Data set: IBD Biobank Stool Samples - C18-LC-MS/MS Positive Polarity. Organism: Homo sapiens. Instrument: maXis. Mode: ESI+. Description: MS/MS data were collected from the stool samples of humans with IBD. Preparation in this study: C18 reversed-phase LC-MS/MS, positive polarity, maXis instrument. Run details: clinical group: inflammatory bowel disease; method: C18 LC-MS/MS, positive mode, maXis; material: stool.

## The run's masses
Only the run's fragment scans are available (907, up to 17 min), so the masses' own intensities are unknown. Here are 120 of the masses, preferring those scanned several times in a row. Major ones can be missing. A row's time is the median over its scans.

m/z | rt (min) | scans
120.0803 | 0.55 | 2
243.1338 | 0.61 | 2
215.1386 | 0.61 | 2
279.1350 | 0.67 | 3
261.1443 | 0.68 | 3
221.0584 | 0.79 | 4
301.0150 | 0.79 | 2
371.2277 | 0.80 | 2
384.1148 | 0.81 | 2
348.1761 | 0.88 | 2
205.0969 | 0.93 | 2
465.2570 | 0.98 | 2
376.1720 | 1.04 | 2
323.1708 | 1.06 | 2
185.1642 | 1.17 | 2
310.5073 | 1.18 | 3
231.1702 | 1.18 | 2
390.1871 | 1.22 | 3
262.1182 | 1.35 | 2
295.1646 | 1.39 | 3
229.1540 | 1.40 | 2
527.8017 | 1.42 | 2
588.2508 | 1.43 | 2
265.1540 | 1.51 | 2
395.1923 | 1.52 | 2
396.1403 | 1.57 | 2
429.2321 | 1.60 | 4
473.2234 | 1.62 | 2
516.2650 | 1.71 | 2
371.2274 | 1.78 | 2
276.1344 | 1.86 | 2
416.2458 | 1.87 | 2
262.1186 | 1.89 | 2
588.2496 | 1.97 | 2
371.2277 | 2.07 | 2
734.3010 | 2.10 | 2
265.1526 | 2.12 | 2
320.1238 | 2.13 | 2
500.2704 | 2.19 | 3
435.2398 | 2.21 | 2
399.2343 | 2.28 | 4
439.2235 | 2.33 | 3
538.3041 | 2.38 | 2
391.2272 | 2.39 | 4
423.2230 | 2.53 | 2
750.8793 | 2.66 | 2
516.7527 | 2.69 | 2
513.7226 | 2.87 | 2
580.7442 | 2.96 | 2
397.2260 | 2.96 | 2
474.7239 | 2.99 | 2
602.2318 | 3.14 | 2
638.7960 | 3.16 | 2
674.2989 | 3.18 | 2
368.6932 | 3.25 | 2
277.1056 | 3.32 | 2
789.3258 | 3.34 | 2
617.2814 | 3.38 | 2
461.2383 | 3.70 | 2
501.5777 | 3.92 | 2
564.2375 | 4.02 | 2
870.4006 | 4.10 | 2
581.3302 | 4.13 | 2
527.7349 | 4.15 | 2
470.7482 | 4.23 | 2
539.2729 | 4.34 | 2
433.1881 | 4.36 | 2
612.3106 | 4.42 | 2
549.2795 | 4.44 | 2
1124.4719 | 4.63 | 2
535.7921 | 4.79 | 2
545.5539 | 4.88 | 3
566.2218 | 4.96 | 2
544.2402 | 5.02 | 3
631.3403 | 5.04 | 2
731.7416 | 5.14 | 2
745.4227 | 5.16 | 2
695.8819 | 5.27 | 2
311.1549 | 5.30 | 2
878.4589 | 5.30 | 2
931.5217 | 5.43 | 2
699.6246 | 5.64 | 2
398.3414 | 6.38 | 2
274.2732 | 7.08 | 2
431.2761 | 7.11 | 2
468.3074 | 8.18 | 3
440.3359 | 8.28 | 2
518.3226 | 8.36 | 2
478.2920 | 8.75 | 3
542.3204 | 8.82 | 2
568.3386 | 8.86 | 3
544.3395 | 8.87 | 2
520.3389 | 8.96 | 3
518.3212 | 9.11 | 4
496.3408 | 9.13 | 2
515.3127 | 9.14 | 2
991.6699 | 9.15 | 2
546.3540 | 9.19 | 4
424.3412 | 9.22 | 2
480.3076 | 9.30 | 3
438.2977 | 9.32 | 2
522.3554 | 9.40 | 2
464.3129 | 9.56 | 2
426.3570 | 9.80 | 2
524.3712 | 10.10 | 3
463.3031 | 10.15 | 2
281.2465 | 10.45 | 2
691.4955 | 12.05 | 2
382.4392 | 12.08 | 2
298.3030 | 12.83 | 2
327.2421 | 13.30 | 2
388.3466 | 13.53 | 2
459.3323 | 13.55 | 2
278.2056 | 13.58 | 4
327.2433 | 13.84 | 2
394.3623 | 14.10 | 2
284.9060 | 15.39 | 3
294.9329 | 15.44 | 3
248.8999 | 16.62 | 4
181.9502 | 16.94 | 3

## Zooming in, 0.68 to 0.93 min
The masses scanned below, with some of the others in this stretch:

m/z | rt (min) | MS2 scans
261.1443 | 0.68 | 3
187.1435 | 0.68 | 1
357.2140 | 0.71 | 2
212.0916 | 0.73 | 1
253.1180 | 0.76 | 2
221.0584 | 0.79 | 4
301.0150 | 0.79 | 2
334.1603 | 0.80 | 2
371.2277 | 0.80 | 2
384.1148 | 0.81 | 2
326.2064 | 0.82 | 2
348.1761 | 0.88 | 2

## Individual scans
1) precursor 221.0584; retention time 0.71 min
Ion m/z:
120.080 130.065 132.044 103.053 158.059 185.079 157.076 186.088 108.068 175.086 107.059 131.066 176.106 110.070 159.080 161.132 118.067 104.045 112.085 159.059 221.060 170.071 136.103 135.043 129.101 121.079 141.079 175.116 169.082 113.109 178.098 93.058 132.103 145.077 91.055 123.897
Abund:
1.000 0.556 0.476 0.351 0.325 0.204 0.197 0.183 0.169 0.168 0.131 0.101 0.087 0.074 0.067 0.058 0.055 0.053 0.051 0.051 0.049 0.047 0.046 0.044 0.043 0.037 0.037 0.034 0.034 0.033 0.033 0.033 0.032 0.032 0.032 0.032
C10H10ClN4+; most likely C10H9ClN4 as [M+H]+. No structure assigned. A better scan would help confirm this.
Peak formulas, by exact mass: 103.053 C8H7+ | 107.059 C6H7N2+ | 108.068 C6H8N2+• | 110.070 C5H8N3+ | 130.065 C9H8N+ (loss of CH2ClN3) | 157.076 C10H9N2+ (loss of HClN2) | 170.071 C10H8N3+ (loss of H2ClN) | 221.060 precursor

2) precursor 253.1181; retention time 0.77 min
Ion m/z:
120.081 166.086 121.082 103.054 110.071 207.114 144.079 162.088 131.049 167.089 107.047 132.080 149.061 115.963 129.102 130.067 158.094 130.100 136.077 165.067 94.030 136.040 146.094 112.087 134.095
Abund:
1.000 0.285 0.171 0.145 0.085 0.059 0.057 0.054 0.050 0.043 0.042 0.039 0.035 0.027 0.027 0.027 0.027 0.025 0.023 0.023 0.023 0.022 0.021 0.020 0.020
Tentatively Ser-phe, NC(CO)C(=O)NC(Cc1ccccc1)C(=O)O or a related isomer (C12H16N2O4, [M+H]+). Class: Carboxylic acids and derivatives.
Peak formulas, by exact mass: 103.054 C8H7+ | 131.049 C9H7O+ | 144.079 C10H10N+ | 166.086 C9H12NO2+ (loss of C3H5NO2)

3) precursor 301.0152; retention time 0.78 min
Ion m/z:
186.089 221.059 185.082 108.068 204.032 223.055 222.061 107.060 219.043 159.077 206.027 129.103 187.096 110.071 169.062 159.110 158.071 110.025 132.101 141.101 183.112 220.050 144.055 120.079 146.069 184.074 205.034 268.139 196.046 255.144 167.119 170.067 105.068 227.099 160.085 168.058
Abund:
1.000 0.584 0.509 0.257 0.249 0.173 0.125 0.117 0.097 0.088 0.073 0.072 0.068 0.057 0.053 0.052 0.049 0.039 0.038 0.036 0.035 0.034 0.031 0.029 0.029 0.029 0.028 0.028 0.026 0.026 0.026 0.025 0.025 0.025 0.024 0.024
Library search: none. Formula candidates: C10H10ClN4O3S+, score 0.09. Precursor loses SO3 to 221.059.

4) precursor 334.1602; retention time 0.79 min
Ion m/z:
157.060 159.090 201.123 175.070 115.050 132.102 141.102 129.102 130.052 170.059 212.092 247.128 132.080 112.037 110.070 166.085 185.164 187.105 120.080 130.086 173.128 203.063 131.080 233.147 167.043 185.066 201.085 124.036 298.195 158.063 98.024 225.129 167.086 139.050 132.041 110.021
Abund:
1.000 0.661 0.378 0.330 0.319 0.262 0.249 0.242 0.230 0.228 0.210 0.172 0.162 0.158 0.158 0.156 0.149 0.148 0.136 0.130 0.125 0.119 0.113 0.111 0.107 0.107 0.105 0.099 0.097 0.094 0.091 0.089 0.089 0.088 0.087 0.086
C13H24N3O7+; most likely C13H23N3O7 as [M+H]+. No structure assigned.
Peak formulas, by exact mass: 98.024 C4H4NO2+ | 110.070 C5H8N3+ | 115.050 C4H7N2O2+ | 130.052 C8H6N2+• | 130.086 C6H12NO2+ | 131.080 C5H11N2O2+ | 132.041 C3H6N3O3+ | 132.080 C9H10N+ | 132.102 C6H14NO2+ | 139.050 C6H7N2O2+ | 141.102 C7H13N2O+ | 157.060 C6H9N2O3+ | 159.090 C10H11N2+ | 166.085 C9H12NO2+ | 170.059 C11H8NO+ | 173.128 C8H17N2O2+ | 175.070 C6H11N2O4+ | 185.066 C5H13O7+ | 185.164 C10H21N2O+ | 201.123 C9H17N2O3+ | 212.092 C10H14NO4+ | 247.128 C10H19N2O5+ (loss of C3H5NO2)
Possible structures for C13H23N3O7 [M+H]+ (probability): 8% Ser-Asp-Leu, CC(C)CC(NC(=O)C(CC(=O)O)NC(=O)C(N)CO)C(=O)O | 4% Ser-Asp-Ile, CCC(C)C(NC(=O)C(CC(=O)O)NC(=O)C(N)CO)C(=O)O | 88% not listed

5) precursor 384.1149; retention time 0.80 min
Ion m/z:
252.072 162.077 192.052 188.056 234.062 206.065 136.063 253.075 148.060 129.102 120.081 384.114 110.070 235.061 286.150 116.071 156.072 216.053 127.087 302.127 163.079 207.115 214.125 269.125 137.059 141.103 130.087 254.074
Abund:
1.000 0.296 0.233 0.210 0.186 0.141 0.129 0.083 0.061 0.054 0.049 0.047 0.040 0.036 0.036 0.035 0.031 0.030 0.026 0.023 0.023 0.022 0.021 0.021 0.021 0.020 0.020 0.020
[M+H]+ of C14H17N5O8. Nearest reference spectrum S-N6-succinyladenosine, O=C(O)CC(Nc1ncnc2c1ncn2C1OC(CO)C(O)C1O)C(=O)O; the fit is partial, so an isomer is as likely.
Peak formulas, by exact mass: 136.063 C7H8N2O+• | 192.052 C7H6N5O2+ | 252.072 C9H10N5O4+ | 384.114 precursor

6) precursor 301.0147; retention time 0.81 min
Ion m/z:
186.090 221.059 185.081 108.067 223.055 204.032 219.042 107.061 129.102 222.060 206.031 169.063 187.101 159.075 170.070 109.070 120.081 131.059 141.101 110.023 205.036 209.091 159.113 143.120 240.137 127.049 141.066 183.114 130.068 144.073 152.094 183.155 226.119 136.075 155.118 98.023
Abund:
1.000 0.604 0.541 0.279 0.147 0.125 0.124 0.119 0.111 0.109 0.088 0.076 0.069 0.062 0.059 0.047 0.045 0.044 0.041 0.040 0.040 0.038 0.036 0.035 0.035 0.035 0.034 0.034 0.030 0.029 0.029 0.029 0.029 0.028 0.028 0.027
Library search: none. Formula candidates: C10H10ClN4O3S+, score 0.15. Precursor loses SO3 to 221.059.

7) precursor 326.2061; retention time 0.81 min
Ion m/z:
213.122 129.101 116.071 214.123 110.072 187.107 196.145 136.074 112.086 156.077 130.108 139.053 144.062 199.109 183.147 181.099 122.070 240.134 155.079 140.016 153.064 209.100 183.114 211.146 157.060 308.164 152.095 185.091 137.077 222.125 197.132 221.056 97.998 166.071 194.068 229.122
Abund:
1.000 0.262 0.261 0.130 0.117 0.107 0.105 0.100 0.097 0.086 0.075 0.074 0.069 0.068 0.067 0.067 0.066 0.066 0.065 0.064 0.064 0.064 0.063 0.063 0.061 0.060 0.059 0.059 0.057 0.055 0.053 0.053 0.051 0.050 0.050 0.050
Best ion formula, uncertain: C16H28N3O4+.
Peak formulas, by exact mass: 112.086 C5H10N3+ | 116.071 C5H10NO2+ | 122.070 C6H8N3+ | 139.053 C11H7+ | 156.077 C6H10N3O2+ | 157.060 C6H9N2O3+ | 185.091 C8H13N2O3+ | 187.107 C8H15N2O3+ | 197.132 C15H17+ | 213.122 C10H17N2O3+ | 229.122 C15H17O2+ | 240.134 C11H18N3O3+ (loss of C5H10O)
Possible structures for C16H27N3O4 [M+H]+ (probability): 39% Ile-Pro-Pro, CCC(C)C(N)C(=O)N1CCCC1C(=O)N1CCCC1C(=O)O | 18% Leu-Pro-Pro, CC(C)CC(N)C(=O)N1CCCC1C(=O)N1CCCC1C(=O)O | 43% not listed

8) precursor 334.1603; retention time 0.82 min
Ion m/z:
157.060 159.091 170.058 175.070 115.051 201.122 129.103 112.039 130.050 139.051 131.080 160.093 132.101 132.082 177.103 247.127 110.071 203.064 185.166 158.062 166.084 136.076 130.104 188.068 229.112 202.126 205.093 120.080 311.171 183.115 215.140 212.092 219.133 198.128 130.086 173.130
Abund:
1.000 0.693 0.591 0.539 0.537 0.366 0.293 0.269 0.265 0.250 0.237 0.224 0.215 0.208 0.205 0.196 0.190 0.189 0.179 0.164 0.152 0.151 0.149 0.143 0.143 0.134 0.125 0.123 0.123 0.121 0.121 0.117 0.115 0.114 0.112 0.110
Best ion formula, uncertain: C13H24N3O7+.
Peak formulas, by exact mass: 110.071 C5H8N3+ | 112.039 C5H6NO2+ | 115.051 C4H7N2O2+ | 130.050 C5H8NO3+ | 130.086 C6H12NO2+ | 132.101 C6H14NO2+ | 136.076 C8H10NO+ | 139.051 C6H7N2O2+ | 157.060 C6H9N2O3+ | 159.091 C10H11N2+ | 170.058 C8H10O4+• | 175.070 C6H11N2O4+ | 201.122 C9H17N2O3+ | 203.064 C7H11N2O5+ | 212.092 C10H14NO4+ | 219.133 C9H19N2O4+ | 247.127 C10H19N2O5+ (loss of C3H5NO2)
Possible structures for C13H23N3O7 [M+H]+ (probability): 22% Ser-Asp-Leu, CC(C)CC(NC(=O)C(CC(=O)O)NC(=O)C(N)CO)C(=O)O | 11% Ser-Asp-Ile, CCC(C)C(NC(=O)C(CC(=O)O)NC(=O)C(N)CO)C(=O)O | 5% Asp-Ser-Leu, CC(C)CC(NC(=O)C(CO)NC(=O)C(N)CC(=O)O)C(=O)O | 62% not listed

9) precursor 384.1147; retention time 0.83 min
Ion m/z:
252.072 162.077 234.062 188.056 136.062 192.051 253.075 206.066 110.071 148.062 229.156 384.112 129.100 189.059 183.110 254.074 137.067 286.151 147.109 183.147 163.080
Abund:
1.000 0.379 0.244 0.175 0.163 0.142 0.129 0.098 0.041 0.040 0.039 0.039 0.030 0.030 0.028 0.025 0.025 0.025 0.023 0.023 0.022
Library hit: S-N6-succinyladenosine; C14H17N5O8; [M+H]+; O=C(O)CC(Nc1ncnc2c1ncn2C1OC(CO)C(O)C1O)C(=O)O. Belongs to Nucleosides, nucleotides, and analogues / Purine nucleosides.
Peak formulas, by exact mass: 148.062 C6H6N5+ | 252.072 C9H10N5O4+ (*n1cnc2c(NC(CC(=O)O)C(=O)O)ncnc21) | 384.112 precursor

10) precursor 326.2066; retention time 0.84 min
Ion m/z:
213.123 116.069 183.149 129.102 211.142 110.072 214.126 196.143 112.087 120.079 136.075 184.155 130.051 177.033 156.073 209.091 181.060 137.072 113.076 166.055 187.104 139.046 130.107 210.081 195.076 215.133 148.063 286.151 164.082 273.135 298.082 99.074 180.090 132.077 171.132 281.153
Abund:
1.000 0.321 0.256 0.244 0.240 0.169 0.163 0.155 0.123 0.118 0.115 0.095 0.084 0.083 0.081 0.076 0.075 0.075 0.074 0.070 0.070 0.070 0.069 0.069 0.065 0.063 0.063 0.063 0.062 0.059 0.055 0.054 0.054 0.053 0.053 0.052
C16H28N3O4+; most likely C16H27N3O4 as [M+H]+. No structure assigned.
Peak formulas, by exact mass: 110.072 C5H8N3+ | 112.087 C5H10N3+ | 116.069 C5H10NO2+ | 132.077 C4H10N3O2+ | 136.075 C8H10NO+ | 164.082 C8H10N3O+ | 181.060 C8H9N2O3+ | 183.149 C10H19N2O+ | 195.076 C9H11N2O3+ | 196.143 C10H18N3O+ | 209.091 C10H13N2O3+ | 211.142 C11H19N2O2+ | 213.123 C10H17N2O3+
Possible structures for C16H27N3O4 [M+H]+ (probability): 39% Ile-Pro-Pro, CCC(C)C(N)C(=O)N1CCCC1C(=O)N1CCCC1C(=O)O | 25% Leu-Pro-Pro, CC(C)CC(N)C(=O)N1CCCC1C(=O)N1CCCC1C(=O)O | 36% not listed

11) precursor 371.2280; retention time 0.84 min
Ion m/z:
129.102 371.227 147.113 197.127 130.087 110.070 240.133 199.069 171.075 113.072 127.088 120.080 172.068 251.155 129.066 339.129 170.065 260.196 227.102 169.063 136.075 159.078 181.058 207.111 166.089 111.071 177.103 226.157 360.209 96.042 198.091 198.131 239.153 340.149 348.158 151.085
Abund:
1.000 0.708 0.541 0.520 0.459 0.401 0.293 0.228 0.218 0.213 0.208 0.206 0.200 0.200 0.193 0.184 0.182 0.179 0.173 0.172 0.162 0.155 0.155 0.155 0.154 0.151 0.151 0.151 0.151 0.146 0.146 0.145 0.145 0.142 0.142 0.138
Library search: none. No formula scored well. Low-mass fragments fit 113.072 C5H9N2O+.

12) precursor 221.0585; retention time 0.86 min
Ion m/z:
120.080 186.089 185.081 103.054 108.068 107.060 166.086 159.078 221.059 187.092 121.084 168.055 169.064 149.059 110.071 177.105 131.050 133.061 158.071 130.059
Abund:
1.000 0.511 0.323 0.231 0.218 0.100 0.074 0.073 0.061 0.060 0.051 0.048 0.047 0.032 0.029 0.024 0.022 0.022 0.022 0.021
C10H10ClN4+; most likely C10H9ClN4 as [M+H]+. No structure assigned.
Peak formulas, by exact mass: 103.054 C8H7+ | 107.060 C6H7N2+ | 108.068 C6H8N2+• | 185.081 C10H9N4+ (loss of HCl) | 186.089 C10H10N4+• | 221.059 precursor
Possible structures for C10H9ClN4 [M+H]+ (probability): 11% 4-N-(6-chloropyridazin-3-yl)benzene-1,4-diamine, Nc1ccc(Nc2ccc(Cl)nn2)cc1 | 5% Nc1ccc(Nc2nccc(Cl)n2)cc1 (in silico) | 84% not listed

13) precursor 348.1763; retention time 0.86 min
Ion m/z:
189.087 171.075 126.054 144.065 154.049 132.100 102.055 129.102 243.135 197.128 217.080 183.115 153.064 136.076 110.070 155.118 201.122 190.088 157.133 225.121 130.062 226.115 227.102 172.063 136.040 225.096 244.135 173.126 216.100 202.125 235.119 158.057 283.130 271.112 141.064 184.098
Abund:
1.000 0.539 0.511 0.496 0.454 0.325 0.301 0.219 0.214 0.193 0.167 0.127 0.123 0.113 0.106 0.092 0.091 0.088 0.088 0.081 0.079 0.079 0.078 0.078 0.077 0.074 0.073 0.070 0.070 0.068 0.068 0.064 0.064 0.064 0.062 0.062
C14H26N3O7+; most likely C14H25N3O7 as [M+H]+. No structure assigned.
Peak formulas, by exact mass: 102.055 C4H8NO2+ | 110.070 C5H8N3+ | 126.054 C6H8NO2+ | 132.100 C6H14NO2+ | 136.076 C8H10NO+ | 141.064 C6H9N2O2+ | 144.065 C6H10NO3+ | 153.064 C7H9N2O2+ | 154.049 C7H8NO3+ | 155.118 C8H15N2O+ | 157.133 C8H17N2O+ | 171.075 C7H11N2O3+ | 189.087 C7H13N2O4+ | 197.128 C10H17N2O2+ | 201.122 C9H17N2O3+ | 216.100 C13H14NO2+ | 217.080 C8H13N2O5+ | 225.096 C8H17O7+ | 225.121 C11H17N2O3+ | 227.102 C10H15N2O4+ | 283.130 C13H19N2O5+
Possible structures for C14H25N3O7 [M+H]+ (probability): 12% Ser-Glu-Leu, CC(C)CC(NC(=O)C(CCC(=O)O)NC(=O)C(N)CO)C(=O)O | 10% Ser-Glu-Ile, CCC(C)C(NC(=O)C(CCC(=O)O)NC(=O)C(N)CO)C(=O)O | 78% not listed

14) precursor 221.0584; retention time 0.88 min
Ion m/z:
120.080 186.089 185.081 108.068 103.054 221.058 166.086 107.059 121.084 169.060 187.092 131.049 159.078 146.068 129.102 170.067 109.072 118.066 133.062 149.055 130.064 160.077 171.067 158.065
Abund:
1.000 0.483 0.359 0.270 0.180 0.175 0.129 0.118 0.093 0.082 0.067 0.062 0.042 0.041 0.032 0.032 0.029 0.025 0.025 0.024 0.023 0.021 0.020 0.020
C10H10ClN4+; most likely C10H9ClN4 as [M+H]+. No structure assigned.
Peak formulas, by exact mass: 103.054 C8H7+ | 107.059 C6H7N2+ | 108.068 C6H8N2+• | 185.081 C10H9N4+ (loss of HCl) | 186.089 C10H10N4+• | 221.058 precursor
Possible structures for C10H9ClN4 [M+H]+ (probability): 11% 4-N-(6-chloropyridazin-3-yl)benzene-1,4-diamine, Nc1ccc(Nc2ccc(Cl)nn2)cc1 | 5% Nc1ccc(Nc2nccc(Cl)n2)cc1 (in silico) | 84% not listed

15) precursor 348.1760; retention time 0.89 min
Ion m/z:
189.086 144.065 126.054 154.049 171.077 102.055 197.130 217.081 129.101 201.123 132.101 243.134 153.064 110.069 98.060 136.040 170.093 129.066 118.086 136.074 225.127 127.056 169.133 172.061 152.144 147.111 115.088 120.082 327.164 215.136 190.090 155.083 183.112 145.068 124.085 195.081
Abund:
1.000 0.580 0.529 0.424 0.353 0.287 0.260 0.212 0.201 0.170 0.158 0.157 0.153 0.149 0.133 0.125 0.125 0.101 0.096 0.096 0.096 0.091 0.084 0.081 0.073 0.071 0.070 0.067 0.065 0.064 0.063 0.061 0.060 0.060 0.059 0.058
C14H26N3O7+; most likely C14H25N3O7 as [M+H]+. No structure assigned.
Peak formulas, by exact mass: 98.060 C5H8NO+ | 102.055 C4H8NO2+ | 118.086 C5H12NO2+ | 124.085 C6H10N3+ | 126.054 C6H8NO2+ | 129.066 C5H9N2O2+ | 132.101 C6H14NO2+ | 136.040 C7H6NO2+ | 136.074 C8H10NO+ | 144.065 C6H10NO3+ | 147.111 C6H15N2O2+ | 153.064 C7H9N2O2+ | 154.049 C7H8NO3+ | 169.133 C9H17N2O+ | 170.093 C7H12N3O2+ | 171.077 C7H11N2O3+ | 183.112 C9H15N2O2+ | 189.086 C7H13N2O4+ | 201.123 C9H17N2O3+ | 217.081 C8H13N2O5+ | 243.134 C11H19N2O4+
Possible structures for C14H25N3O7 [M+H]+ (probability): 12% Ser-Glu-Leu, CC(C)CC(NC(=O)C(CCC(=O)O)NC(=O)C(N)CO)C(=O)O | 10% Ser-Glu-Ile, CCC(C)C(NC(=O)C(CCC(=O)O)NC(=O)C(N)CO)C(=O)O | 78% not listed

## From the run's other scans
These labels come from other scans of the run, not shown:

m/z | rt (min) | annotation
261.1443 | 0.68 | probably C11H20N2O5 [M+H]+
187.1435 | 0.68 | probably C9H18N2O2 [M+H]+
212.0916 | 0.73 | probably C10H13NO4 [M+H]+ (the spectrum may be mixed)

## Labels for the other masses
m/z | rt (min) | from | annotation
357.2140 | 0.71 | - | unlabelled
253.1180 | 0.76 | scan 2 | tentatively Ser-phe or an isomer, C12H16N2O4 [M+H]+
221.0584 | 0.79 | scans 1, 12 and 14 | probably C10H9ClN4 [M+H]+
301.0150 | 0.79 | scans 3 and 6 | unlabelled
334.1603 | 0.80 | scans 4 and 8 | probably C13H23N3O7 [M+H]+
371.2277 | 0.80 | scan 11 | unlabelled
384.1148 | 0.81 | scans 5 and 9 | putatively S-N6-succinyladenosine, C14H17N5O8 [M+H]+
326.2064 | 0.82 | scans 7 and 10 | probably C16H27N3O4 [M+H]+
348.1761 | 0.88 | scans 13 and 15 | probably C14H25N3O7 [M+H]+